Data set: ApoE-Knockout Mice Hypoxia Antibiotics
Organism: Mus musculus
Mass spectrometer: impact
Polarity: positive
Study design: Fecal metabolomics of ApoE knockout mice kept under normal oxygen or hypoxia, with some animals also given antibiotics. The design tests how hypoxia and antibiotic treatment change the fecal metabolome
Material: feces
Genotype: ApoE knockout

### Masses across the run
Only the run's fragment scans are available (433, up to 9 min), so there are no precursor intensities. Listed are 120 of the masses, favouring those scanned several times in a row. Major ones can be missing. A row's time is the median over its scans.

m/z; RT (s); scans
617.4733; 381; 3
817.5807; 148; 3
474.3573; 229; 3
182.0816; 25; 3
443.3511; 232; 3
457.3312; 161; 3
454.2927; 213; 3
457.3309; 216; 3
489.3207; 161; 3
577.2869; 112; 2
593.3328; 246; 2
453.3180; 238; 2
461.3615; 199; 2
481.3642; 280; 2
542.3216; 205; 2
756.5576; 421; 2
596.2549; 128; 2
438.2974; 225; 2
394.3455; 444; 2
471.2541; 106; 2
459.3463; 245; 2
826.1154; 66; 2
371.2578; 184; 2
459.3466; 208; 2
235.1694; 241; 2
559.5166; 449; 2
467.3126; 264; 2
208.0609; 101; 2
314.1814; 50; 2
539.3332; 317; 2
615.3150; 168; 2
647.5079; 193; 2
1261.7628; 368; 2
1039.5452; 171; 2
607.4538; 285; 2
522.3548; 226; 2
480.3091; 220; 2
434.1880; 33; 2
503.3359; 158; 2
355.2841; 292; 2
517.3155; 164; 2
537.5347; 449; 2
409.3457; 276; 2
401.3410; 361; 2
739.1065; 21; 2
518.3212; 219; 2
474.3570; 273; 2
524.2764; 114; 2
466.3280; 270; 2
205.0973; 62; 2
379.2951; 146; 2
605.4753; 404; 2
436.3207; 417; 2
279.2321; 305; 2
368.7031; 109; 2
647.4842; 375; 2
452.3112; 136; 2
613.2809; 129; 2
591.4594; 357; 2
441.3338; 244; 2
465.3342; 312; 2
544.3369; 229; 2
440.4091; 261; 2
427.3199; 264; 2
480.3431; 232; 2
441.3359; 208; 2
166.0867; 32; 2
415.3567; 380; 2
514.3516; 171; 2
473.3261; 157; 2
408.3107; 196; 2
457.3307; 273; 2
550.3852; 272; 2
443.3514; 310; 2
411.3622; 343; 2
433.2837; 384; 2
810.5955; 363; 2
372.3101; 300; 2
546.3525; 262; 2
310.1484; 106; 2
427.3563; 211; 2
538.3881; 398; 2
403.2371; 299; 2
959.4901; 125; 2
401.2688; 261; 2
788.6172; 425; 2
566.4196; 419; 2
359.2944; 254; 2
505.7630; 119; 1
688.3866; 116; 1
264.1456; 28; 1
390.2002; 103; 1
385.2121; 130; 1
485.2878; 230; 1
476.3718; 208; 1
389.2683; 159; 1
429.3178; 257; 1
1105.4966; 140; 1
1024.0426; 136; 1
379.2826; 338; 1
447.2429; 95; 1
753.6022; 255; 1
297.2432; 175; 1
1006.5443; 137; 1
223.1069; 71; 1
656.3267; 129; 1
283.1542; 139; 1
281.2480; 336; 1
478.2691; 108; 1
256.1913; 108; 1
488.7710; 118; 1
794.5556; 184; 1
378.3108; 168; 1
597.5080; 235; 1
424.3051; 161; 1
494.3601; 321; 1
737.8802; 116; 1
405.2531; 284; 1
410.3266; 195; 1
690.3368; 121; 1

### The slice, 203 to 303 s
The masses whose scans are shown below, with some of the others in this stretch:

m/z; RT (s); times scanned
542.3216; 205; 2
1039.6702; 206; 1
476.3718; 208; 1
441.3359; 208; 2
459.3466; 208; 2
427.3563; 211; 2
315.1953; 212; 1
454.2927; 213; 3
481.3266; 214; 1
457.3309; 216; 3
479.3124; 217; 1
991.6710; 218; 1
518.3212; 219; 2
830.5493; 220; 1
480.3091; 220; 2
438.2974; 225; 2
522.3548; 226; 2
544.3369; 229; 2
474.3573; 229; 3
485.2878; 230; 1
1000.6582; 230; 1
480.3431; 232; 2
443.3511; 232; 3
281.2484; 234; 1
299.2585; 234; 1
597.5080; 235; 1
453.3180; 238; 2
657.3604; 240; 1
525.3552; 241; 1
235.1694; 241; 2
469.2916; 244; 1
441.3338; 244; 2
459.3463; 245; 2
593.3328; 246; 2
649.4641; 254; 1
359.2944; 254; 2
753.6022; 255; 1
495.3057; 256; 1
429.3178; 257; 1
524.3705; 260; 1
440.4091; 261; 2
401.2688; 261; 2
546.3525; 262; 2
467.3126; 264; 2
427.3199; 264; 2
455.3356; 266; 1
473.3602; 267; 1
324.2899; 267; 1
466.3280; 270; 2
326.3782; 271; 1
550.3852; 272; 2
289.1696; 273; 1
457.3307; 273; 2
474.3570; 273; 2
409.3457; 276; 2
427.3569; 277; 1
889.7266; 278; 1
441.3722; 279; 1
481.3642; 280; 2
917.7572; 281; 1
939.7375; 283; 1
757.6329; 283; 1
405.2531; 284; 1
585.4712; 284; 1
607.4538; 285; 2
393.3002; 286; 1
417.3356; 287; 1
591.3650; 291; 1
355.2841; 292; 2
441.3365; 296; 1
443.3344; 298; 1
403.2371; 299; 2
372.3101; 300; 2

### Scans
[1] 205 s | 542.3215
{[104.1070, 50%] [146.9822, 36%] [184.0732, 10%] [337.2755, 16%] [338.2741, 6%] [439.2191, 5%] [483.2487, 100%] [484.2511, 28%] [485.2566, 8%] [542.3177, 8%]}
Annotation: Fragments: 483.2487 C23H41NaO7P+, 439.2191 C21H37NaO6P+, 337.2755 C21H37O3+, 146.9822 C2H5NaO4P+, 104.1070 C5H14NO+. C26H50NNaO7P+; most likely C26H50NO7P as [M+Na]+. No structure assigned. Class: Glycerophospholipids.

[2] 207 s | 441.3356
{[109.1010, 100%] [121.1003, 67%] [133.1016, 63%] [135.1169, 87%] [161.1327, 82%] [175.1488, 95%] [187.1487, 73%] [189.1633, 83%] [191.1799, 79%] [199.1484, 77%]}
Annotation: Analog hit: Obeticholic acid | CCC1C(O)C2C3CCC(C(C)CCC(=O)O)C3(C)CCC2C2(C)CCC(O)CC12 | [M+H-2H2O]+ | delta +56.0262 | +C3H4O. That gives C29H45O3+. The scaffold is a hypothesis.

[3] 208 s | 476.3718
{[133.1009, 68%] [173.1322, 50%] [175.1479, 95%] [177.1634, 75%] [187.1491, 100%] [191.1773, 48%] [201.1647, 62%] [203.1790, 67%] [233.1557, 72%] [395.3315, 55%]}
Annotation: Tentative composition C29H50NO4+.

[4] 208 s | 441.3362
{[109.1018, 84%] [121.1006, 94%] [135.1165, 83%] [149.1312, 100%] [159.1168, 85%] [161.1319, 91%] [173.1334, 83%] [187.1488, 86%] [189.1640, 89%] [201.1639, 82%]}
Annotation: Ion formula C29H45O3+; adduct and structure open. A better scan would help confirm this.

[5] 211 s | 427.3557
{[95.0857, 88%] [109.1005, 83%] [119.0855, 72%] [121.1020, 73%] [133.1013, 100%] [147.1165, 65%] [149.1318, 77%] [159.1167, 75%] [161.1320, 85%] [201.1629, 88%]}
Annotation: Assigned product ions: 201.1629 C15H21+, 161.1320 C12H17+, 149.1318 C11H17+, 133.1013 C10H13+, 109.1005 C8H13+, 95.0857 C7H11+. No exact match. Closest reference: 3-Hydroxy-11-ursen-28,13-olide, CC1CCC23CCC4(C)C5(C)CCC6C(C)(C)C(O)CCC6(C)C5C=CC4(OC2=O)C3C1C ([M+H]+ 455.3520), shifted by -27.9949 (-CO). Formula C29H46O2, [M+H]+. The scaffold is a hypothesis.

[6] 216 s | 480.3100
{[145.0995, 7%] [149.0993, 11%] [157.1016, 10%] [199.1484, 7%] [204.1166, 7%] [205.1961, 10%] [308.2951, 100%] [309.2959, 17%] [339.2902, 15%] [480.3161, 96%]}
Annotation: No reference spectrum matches. No formula scored well. Precursor loses C2H8NO4P to 339.2902. Small ions: 157.1016 C12H13+.

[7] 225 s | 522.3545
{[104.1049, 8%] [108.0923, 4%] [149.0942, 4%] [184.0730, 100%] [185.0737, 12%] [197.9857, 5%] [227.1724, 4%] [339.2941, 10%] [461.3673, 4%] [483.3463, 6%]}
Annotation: Peaks explained: 483.3463 C24H52O7P+, 184.0730 C5H15NO4P+. Ion formula C26H53NO7P+; adduct and structure open. Class: Glycerophospholipids.

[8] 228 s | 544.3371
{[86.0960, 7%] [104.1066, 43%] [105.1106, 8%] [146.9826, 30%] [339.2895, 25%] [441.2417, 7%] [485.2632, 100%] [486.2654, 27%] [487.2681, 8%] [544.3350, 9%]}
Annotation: Peaks explained: 485.2632 C23H43NaO7P+, 104.1066 C5H14NO+. C26H52NNaO7P+; most likely C26H52NO7P as [M+Na]+. No structure assigned. Class: Glycerophospholipids.

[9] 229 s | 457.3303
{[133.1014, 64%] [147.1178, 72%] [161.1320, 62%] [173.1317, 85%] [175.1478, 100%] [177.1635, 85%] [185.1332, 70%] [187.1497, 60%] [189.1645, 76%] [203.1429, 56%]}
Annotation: Fragments: 189.1645 C14H21+, 177.1635 C13H21+, 175.1478 C13H19+, 173.1317 C13H17+. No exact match. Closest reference: Platanic acid, CC(=O)C1CCC2(C(=O)O)CCC3(C)C(CCC4C5(C)CCC(O)C(C)(C)C5CCC43C)C12 ([M+H]+ 459.3469), shifted by -2.0157 (-H2). Likely C29H44O4, observed as [M+H]+. Probably two fewer hydrogens (one more ring or double bond); the site is not known. Treat the relationship as a lead only.

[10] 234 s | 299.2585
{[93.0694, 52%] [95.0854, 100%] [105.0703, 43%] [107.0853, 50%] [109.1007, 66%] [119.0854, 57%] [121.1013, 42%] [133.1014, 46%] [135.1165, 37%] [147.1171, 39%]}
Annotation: Ion formula C18H35O3+; adduct and structure open.

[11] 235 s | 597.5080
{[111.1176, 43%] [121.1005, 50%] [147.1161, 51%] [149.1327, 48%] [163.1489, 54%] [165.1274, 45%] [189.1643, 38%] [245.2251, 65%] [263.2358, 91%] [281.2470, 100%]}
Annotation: Ion formula C36H69O6+; adduct and structure open. Class: Fatty Acyls.

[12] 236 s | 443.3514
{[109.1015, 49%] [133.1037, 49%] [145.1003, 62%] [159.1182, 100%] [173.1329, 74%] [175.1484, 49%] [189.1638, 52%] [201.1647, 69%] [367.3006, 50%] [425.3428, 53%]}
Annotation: Ion formula C29H47O3+; adduct and structure open.

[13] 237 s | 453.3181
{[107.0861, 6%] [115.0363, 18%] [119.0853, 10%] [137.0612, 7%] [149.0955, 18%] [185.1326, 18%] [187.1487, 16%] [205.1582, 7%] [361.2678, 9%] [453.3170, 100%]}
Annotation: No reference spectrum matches. No formula scored well. Small ions: 119.0853 C9H11+, 107.0861 C8H11+.

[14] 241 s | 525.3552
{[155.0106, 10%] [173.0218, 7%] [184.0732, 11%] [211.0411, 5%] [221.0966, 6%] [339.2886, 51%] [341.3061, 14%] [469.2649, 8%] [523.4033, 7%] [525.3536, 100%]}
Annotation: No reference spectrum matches. No formula scored well.

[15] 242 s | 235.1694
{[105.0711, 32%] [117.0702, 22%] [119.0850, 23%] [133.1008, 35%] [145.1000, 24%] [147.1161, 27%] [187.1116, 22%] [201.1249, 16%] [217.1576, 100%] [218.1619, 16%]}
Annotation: Assigned ions: 217.1576 C15H21O+, 147.1161 C11H15+, 133.1008 C10H13+, 105.0711 C8H9+. C15H23O2+; most likely C15H22O2 as [M+H]+. No structure assigned.

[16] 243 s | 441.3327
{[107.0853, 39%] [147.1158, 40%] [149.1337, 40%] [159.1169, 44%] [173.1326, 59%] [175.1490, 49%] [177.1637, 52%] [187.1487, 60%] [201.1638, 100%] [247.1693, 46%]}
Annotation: Fragments: 201.1638 C15H21+, 187.1487 C14H19+. Ion formula C29H45O3+; adduct and structure open.

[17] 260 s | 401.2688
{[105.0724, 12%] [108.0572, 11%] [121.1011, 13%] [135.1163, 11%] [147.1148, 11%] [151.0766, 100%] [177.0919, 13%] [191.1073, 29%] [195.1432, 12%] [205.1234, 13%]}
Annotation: Assigned product ions: 191.1073 C12H15O2+, 177.0919 C11H13O2+. Tentative composition C25H37O4+.

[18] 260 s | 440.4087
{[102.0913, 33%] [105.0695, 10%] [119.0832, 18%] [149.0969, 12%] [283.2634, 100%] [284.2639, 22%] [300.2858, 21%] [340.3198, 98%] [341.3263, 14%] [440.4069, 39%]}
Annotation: C27H54NO3+; most likely C27H53NO3 as [M+H]+. No structure assigned. Class: Fatty Acyls.
Ranked candidates for C27H53NO3 [M+H]+: CCCCCCCCCCCCCCCC(=O)OCCN1C(C)(C)CC(O)CC1(C)C (in silico) 0.21; none of these 0.79

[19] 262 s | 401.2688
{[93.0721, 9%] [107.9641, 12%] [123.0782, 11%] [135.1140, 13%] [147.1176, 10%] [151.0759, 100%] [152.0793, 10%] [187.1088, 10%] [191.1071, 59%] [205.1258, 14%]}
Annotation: C25H37O4+; most likely C25H36O4 as [M+H]+. No structure assigned.
Ranked candidates for C25H36O4 [M+H]+: 11'-carboxy-gamma-tocotrienol, CC(=CCCC1(C)CCc2cc(O)c(C)c(C)c2O1)CCC=C(C)CCC(=O)O 0.23; CCOC(=O)C(=CCCC(C)=CCc1cc(OC)ccc1OC)CCC=C(C)C 0.03; none of these 0.74

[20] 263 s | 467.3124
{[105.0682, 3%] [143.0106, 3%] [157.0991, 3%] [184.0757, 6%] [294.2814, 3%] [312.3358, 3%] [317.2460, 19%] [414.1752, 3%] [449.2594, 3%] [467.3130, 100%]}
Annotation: Tentative composition C28H44NaO4+. Another ion of the same compound would help confirm this.

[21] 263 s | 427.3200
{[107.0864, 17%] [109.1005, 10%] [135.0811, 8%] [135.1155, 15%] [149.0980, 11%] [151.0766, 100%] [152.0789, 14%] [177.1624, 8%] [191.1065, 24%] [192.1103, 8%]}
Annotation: Peaks explained: 191.1065 C12H15O2+, 109.1005 C8H13+, 107.0864 C8H11+. Ion formula C28H43O3+; adduct and structure open.

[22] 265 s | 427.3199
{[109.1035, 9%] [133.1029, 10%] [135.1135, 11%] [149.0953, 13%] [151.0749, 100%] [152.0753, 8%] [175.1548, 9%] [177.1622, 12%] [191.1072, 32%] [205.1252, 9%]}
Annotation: Ion formula C28H43O3+; adduct and structure open.
Ranked candidates for C28H42O3 [M+H]+: 13'-Hydroxy-gamma-tocotrienol, CC(=CCCC(C)=CCCC(C)=CCCC1(C)CCc2cc(O)c(C)c(C)c2O1)CO 0.14; CC(C)=CCCC(C)=CCCC(C)=CCCC(C)(O)C=Cc1cc(O)c(C)c(C)c1O 0.03; none of these 0.83

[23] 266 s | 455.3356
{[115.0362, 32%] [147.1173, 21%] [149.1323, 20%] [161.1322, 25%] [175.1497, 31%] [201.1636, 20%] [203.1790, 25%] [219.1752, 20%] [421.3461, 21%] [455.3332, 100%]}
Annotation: C24H48NaO6+; most likely C24H48O6 as [M+Na]+. No structure assigned. A better scan would help confirm this.

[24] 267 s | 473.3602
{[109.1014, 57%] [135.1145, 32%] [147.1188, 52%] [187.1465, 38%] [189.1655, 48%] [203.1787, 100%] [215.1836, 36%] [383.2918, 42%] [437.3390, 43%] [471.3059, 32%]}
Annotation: Fragments: 437.3390 C30H45O2+, 203.1787 C15H23+, 109.1014 C8H13+. Ion formula C30H49O4+; adduct and structure open.

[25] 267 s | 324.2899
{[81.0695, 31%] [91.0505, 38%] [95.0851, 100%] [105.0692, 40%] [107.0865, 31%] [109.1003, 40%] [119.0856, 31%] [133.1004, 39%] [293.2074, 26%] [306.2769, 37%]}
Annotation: C20H38NO2+; most likely C20H37NO2 as [M+H]+. No structure assigned.

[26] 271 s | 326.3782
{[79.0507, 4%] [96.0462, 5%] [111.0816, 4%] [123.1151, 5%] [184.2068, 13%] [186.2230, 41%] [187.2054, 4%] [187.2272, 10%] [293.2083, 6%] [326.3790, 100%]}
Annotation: Ion formula C22H48N+; adduct and structure open.

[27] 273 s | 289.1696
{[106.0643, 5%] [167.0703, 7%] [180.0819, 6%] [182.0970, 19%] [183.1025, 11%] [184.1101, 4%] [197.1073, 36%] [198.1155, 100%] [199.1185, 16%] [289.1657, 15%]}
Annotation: Tentatively DTPD, Cc1ccccc1Nc1ccc(Nc2ccccc2C)cc1 (C20H20N2, [M+H]+). Class: Benzene and substituted derivatives.
Ranked candidates for C20H20N2 [M+H]+: DTPD, Cc1ccccc1Nc1ccc(Nc2ccccc2C)cc1 0.66; 1-N,4-N-bis(4-methylphenyl)benzene-1,4-diamine, Cc1ccc(Nc2ccc(Nc3ccc(C)cc3)cc2)cc1 0.08; 1-N,4-N-bis(3-methylphenyl)benzene-1,4-diamine, Cc1cccc(Nc2ccc(Nc3cccc(C)c3)cc2)c1 0.03; none of these 0.23

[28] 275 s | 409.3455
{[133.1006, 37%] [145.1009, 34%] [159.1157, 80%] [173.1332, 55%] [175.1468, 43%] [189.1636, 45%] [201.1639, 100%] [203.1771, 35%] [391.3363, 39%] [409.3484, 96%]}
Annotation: Ion formula C29H45O+; adduct and structure open.

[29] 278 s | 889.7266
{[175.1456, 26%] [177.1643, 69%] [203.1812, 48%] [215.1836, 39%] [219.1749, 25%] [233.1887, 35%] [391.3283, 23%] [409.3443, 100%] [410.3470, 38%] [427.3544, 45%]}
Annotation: Ion formula C58H97O6+; adduct and structure open.

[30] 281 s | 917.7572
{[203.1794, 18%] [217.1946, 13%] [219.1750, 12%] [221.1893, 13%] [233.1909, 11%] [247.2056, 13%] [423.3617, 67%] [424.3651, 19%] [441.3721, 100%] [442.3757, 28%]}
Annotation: Ion formula C60H101O6+; adduct and structure open. Class: Prenol lipids.

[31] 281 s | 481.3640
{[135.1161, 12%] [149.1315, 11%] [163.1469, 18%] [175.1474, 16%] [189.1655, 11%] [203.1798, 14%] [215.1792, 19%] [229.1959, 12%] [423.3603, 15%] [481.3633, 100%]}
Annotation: C30H50NaO3+; most likely C30H50O3 as [M+Na]+. No structure assigned. A better scan would help confirm this.

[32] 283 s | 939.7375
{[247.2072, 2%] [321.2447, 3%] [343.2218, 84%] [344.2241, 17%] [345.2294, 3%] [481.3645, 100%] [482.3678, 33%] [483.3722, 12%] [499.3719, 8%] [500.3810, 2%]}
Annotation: Appears at about the same time as scan 31, and together they fit one molecule, C30H50O3, as [M+Na]+ there and [2M+Na]+ here. The ion is then C60H100NaO6+.

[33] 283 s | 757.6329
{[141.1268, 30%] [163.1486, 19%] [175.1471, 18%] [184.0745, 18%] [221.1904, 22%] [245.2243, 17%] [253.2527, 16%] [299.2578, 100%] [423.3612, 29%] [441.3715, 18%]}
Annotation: Fragments: 423.3612 C30H47O+, 299.2578 C18H35O3+, 221.1904 C15H25O+, 141.1268 C9H17O+. Ion formula C48H85O6+; adduct and structure open.

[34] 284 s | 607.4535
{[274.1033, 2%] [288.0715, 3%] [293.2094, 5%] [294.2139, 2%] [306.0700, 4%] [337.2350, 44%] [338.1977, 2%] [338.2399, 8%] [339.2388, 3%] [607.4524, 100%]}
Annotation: Tentative composition C34H64NaO7+.

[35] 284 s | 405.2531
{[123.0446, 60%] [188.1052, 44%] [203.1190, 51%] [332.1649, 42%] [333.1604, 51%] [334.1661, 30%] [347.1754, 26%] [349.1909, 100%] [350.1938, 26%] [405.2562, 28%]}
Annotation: Tentative composition C26H33N2O2+. A better scan would help confirm this.

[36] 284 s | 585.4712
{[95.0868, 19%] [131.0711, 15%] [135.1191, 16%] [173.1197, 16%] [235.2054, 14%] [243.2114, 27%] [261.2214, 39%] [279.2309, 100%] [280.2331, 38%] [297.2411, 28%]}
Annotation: Tentative composition C34H65O7+.

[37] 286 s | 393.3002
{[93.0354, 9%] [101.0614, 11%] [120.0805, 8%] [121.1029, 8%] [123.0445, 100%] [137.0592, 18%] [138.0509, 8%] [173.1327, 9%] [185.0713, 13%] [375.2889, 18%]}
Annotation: Ion formula C24H41O4+; adduct and structure open.

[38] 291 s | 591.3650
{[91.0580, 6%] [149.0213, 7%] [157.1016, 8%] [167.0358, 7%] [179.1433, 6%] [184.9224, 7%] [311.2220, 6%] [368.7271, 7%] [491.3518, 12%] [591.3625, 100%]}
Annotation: Tentative composition C35H52NaO6+. Another ion of the same compound would help confirm this.

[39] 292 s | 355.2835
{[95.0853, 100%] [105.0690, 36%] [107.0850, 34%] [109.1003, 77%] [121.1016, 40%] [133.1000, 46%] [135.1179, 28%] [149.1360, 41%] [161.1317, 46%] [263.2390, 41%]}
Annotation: Assigned product ions: 133.1000 C10H13+, 109.1003 C8H13+, 95.0853 C7H11+. C21H39O4+; most likely C21H38O4 as [M+H]+. No structure assigned. Class: Fatty Acyls.

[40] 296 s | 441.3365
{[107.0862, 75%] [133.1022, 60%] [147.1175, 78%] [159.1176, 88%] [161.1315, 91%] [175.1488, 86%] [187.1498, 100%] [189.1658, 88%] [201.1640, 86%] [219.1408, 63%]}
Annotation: Ion formula C29H45O3+; adduct and structure open.

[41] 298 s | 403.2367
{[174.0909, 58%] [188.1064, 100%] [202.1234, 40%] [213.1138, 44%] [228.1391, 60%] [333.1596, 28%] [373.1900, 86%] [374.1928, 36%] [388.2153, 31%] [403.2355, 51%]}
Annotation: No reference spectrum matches. Tentative formulas, best first: C26H31N2O2+ 0.66; C18H35N4O4S+ 0.31. The first would be C26H30N2O2 as [M+H]+.

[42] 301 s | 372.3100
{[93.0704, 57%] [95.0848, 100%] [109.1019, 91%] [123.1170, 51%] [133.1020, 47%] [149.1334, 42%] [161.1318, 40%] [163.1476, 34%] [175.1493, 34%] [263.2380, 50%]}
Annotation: [M+NH4]+ of C21H38O4. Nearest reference: MG 18:2; the fit is partial. Belongs to monoacylglycerol.

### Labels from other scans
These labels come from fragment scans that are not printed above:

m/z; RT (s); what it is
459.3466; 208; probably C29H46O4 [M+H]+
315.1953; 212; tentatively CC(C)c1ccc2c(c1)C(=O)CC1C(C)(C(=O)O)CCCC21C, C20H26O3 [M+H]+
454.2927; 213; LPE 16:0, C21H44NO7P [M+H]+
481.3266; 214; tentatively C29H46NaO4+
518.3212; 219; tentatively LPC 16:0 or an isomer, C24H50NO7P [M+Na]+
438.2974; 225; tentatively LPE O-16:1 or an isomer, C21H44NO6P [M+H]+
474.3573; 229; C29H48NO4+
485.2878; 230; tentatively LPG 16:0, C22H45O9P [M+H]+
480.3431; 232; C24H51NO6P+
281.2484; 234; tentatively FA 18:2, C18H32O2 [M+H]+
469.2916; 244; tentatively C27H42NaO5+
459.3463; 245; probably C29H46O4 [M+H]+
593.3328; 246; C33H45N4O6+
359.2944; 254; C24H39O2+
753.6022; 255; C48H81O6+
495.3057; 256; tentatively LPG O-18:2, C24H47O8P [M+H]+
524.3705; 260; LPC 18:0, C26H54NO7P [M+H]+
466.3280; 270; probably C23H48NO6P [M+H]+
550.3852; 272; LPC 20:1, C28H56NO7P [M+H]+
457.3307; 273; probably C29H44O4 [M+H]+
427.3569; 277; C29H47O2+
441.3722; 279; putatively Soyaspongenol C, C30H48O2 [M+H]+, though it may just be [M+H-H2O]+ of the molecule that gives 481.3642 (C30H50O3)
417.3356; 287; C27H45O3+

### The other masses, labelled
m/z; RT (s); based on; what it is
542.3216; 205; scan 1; probably C26H50NO7P [M+Na]+
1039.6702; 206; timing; probably [2M+H]+ of the molecule that gives 542.3216 (C26H50NO7P)
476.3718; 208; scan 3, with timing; probably [M+NH4]+ of the molecule that gives 459.3466 (C29H46O4)
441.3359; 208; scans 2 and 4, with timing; probably [M+H-H2O]+ of the molecule that gives 459.3466 (C29H46O4)
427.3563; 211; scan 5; probably C29H46O2 [M+H]+
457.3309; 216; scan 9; probably C29H44O4 [M+H]+
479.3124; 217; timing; probably [M+Na]+ of the molecule that gives 457.3309 (C29H44O4)
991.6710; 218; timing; probably [2M+H]+ of the molecule that gives 518.3212 (tentatively LPC 16:0 or an isomer)
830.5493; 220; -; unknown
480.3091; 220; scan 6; unknown
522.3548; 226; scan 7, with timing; probably [M+H]+ of the molecule that gives 544.3369 (C26H52NO7P)
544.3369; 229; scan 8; probably C26H52NO7P [M+Na]+
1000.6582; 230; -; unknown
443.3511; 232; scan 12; probably C29H47O3+
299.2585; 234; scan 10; C18H35O3+
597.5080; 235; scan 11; C36H69O6+
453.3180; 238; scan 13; unknown
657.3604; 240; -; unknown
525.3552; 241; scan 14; unknown
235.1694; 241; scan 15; probably C15H22O2 [M+H]+
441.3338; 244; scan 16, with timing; probably [M+H-H2O]+ of the molecule that gives 459.3463 (C29H46O4)
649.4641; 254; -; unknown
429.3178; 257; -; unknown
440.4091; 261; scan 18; probably C27H53NO3 [M+H]+
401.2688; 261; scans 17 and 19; probably C25H36O4 [M+H]+
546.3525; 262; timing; probably [M+Na]+ of the molecule that gives 524.3705 (LPC 18:0)
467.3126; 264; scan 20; tentatively C28H44NaO4+
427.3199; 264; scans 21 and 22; probably C28H43O3+
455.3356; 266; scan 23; probably C24H48O6 [M+Na]+
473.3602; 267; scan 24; probably C30H49O4+
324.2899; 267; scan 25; probably C20H37NO2 [M+H]+
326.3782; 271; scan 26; probably C22H48N+
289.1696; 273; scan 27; tentatively DTPD, C20H20N2 [M+H]+, usually a lab contaminant
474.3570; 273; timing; probably [M+NH4]+ of the molecule that gives 457.3307 (C29H44O4)
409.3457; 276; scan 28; C29H45O+
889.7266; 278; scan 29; C58H97O6+
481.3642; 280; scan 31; probably C30H50O3 [M+Na]+
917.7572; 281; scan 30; C60H101O6+
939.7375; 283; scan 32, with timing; probably [2M+Na]+ of the molecule that gives 481.3642 (C30H50O3)
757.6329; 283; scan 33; C48H85O6+
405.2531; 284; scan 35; tentatively C26H33N2O2+
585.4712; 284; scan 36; tentatively C34H65O7+
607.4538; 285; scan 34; tentatively C34H64NaO7+
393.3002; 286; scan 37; C24H41O4+
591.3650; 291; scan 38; tentatively C35H52NaO6+
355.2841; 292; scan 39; probably C21H38O4 [M+H]+
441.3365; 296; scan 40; C29H45O3+
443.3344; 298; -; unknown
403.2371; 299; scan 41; unknown
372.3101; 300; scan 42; tentatively MG 18:2 or an isomer, C21H38O4 [M+NH4]+

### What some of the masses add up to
- At 205 s, 2 masses probably come from one molecule, C26H50NO7P: 542.3216 [M+Na]+ and 1039.6702 [2M+H]+.
- At 208 s, 3 masses probably come from one molecule, C29H46O4: 459.3466 [M+H]+, 476.3718 [M+NH4]+ and 441.3359 [M+H-H2O]+.
- At 216 s, 2 masses probably come from one molecule, C29H44O4: 457.3309 [M+H]+ and 479.3124 [M+Na]+.
- At 219 s, 2 masses probably come from one molecule, tentatively LPC 16:0 or an isomer (C24H50NO7P): 518.3212 [M+Na]+ and 991.6710 [2M+H]+.
- At 229 s, 2 masses probably come from one molecule, C26H52NO7P: 544.3369 [M+Na]+ and 522.3548 [M+H]+.
- At 245 s, 2 masses probably come from one molecule, C29H46O4: 459.3463 [M+H]+ and 441.3338 [M+H-H2O]+.
- At 260 s, 2 masses probably come from one molecule, LPC 18:0 (C26H54NO7P): 524.3705 [M+H]+ and 546.3525 [M+Na]+.
- At 273 s, 2 masses probably come from one molecule, C29H44O4: 457.3307 [M+H]+ and 474.3570 [M+NH4]+.
- At 280 s, 2 masses probably come from one molecule, C30H50O3: 481.3642 [M+Na]+ and 939.7375 [2M+Na]+.